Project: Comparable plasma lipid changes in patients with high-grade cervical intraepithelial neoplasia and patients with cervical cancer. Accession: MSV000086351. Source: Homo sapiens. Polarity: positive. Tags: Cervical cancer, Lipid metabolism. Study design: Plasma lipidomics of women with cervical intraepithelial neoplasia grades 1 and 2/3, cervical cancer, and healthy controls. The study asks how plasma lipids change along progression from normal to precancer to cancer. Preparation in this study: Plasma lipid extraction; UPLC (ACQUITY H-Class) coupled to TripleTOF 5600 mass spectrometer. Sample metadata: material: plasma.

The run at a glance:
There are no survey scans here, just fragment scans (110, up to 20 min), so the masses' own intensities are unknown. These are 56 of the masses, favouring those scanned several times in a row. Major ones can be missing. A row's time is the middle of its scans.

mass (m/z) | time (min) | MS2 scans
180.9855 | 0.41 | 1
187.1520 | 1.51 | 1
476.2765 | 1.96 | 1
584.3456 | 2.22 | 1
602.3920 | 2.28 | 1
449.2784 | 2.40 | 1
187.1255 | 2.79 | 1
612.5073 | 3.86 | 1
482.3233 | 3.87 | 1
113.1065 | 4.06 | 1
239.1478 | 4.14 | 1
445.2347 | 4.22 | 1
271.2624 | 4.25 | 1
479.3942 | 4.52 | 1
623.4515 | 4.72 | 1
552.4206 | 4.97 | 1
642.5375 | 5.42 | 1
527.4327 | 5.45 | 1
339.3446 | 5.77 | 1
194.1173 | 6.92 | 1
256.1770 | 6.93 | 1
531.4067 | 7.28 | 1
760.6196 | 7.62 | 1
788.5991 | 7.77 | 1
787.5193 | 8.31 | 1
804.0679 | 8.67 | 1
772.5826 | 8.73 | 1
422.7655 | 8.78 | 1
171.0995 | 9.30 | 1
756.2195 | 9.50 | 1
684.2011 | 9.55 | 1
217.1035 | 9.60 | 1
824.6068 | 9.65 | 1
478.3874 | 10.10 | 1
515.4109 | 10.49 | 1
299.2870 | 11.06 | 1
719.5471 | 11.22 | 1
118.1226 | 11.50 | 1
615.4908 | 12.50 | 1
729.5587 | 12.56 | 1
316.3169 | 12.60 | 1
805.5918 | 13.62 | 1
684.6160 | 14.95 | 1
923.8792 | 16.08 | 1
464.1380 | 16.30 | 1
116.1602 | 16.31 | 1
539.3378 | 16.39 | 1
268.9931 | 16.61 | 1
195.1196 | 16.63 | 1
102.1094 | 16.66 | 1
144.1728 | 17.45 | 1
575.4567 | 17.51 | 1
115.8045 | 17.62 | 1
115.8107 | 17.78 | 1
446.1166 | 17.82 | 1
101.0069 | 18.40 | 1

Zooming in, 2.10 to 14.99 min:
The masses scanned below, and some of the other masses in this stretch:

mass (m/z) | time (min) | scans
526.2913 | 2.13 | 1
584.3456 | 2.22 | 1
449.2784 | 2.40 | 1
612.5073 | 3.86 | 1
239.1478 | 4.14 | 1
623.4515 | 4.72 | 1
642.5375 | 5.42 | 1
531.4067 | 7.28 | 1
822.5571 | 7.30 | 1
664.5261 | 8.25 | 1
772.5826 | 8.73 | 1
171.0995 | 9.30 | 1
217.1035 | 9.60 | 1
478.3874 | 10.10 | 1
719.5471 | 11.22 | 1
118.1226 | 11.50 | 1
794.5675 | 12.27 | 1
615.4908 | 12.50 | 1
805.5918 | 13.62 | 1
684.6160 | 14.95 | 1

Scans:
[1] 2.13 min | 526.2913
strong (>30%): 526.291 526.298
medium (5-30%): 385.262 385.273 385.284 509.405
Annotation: Likely the lipid LPE 22:6 (C27H44NO7P, [M+H]+).
Peak formulas, by exact mass:
m/z 385.273 C25H37O3+
m/z 385.284 C22H42O3P+
m/z 526.291 precursor
m/z 526.298 precursor

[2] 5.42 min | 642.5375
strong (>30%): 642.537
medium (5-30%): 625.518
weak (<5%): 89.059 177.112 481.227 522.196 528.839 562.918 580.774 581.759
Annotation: Reads as inorganic or metal-containing ion.

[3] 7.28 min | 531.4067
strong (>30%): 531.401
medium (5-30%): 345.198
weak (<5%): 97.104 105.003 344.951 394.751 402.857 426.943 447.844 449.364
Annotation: Best ion formula, uncertain: C30H59O5S+. A better scan would help confirm this.

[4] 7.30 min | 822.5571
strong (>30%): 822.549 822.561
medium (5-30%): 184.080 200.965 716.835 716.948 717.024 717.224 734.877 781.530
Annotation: Best ion formula, uncertain: C46H81NO9P+. A better scan would help confirm this.

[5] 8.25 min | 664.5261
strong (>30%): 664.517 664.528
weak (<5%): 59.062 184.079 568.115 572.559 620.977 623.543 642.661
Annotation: Best ion formula, uncertain: C36H75NO7P+.

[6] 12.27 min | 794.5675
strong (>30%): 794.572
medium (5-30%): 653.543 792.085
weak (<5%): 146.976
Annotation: Best ion formula, uncertain: C45H81NO8P+.

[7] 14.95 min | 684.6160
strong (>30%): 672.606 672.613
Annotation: Reads as inorganic or metal-containing ion.

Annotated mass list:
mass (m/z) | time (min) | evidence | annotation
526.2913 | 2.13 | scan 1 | likely LPE 22:6, C27H44NO7P [M+H]+
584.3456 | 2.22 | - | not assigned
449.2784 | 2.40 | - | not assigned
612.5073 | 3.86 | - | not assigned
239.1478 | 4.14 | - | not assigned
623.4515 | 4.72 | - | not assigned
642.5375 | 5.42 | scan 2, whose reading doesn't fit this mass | not assigned
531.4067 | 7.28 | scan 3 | tentatively C30H59O5S+
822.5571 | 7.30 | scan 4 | tentatively C46H81NO9P+
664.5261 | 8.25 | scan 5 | tentatively C36H75NO7P+
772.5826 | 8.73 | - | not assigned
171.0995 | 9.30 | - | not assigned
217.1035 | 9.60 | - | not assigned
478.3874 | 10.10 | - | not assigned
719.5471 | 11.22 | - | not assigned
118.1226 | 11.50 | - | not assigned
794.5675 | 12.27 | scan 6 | tentatively C45H81NO8P+
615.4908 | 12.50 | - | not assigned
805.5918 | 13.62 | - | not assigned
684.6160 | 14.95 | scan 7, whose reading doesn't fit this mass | not assigned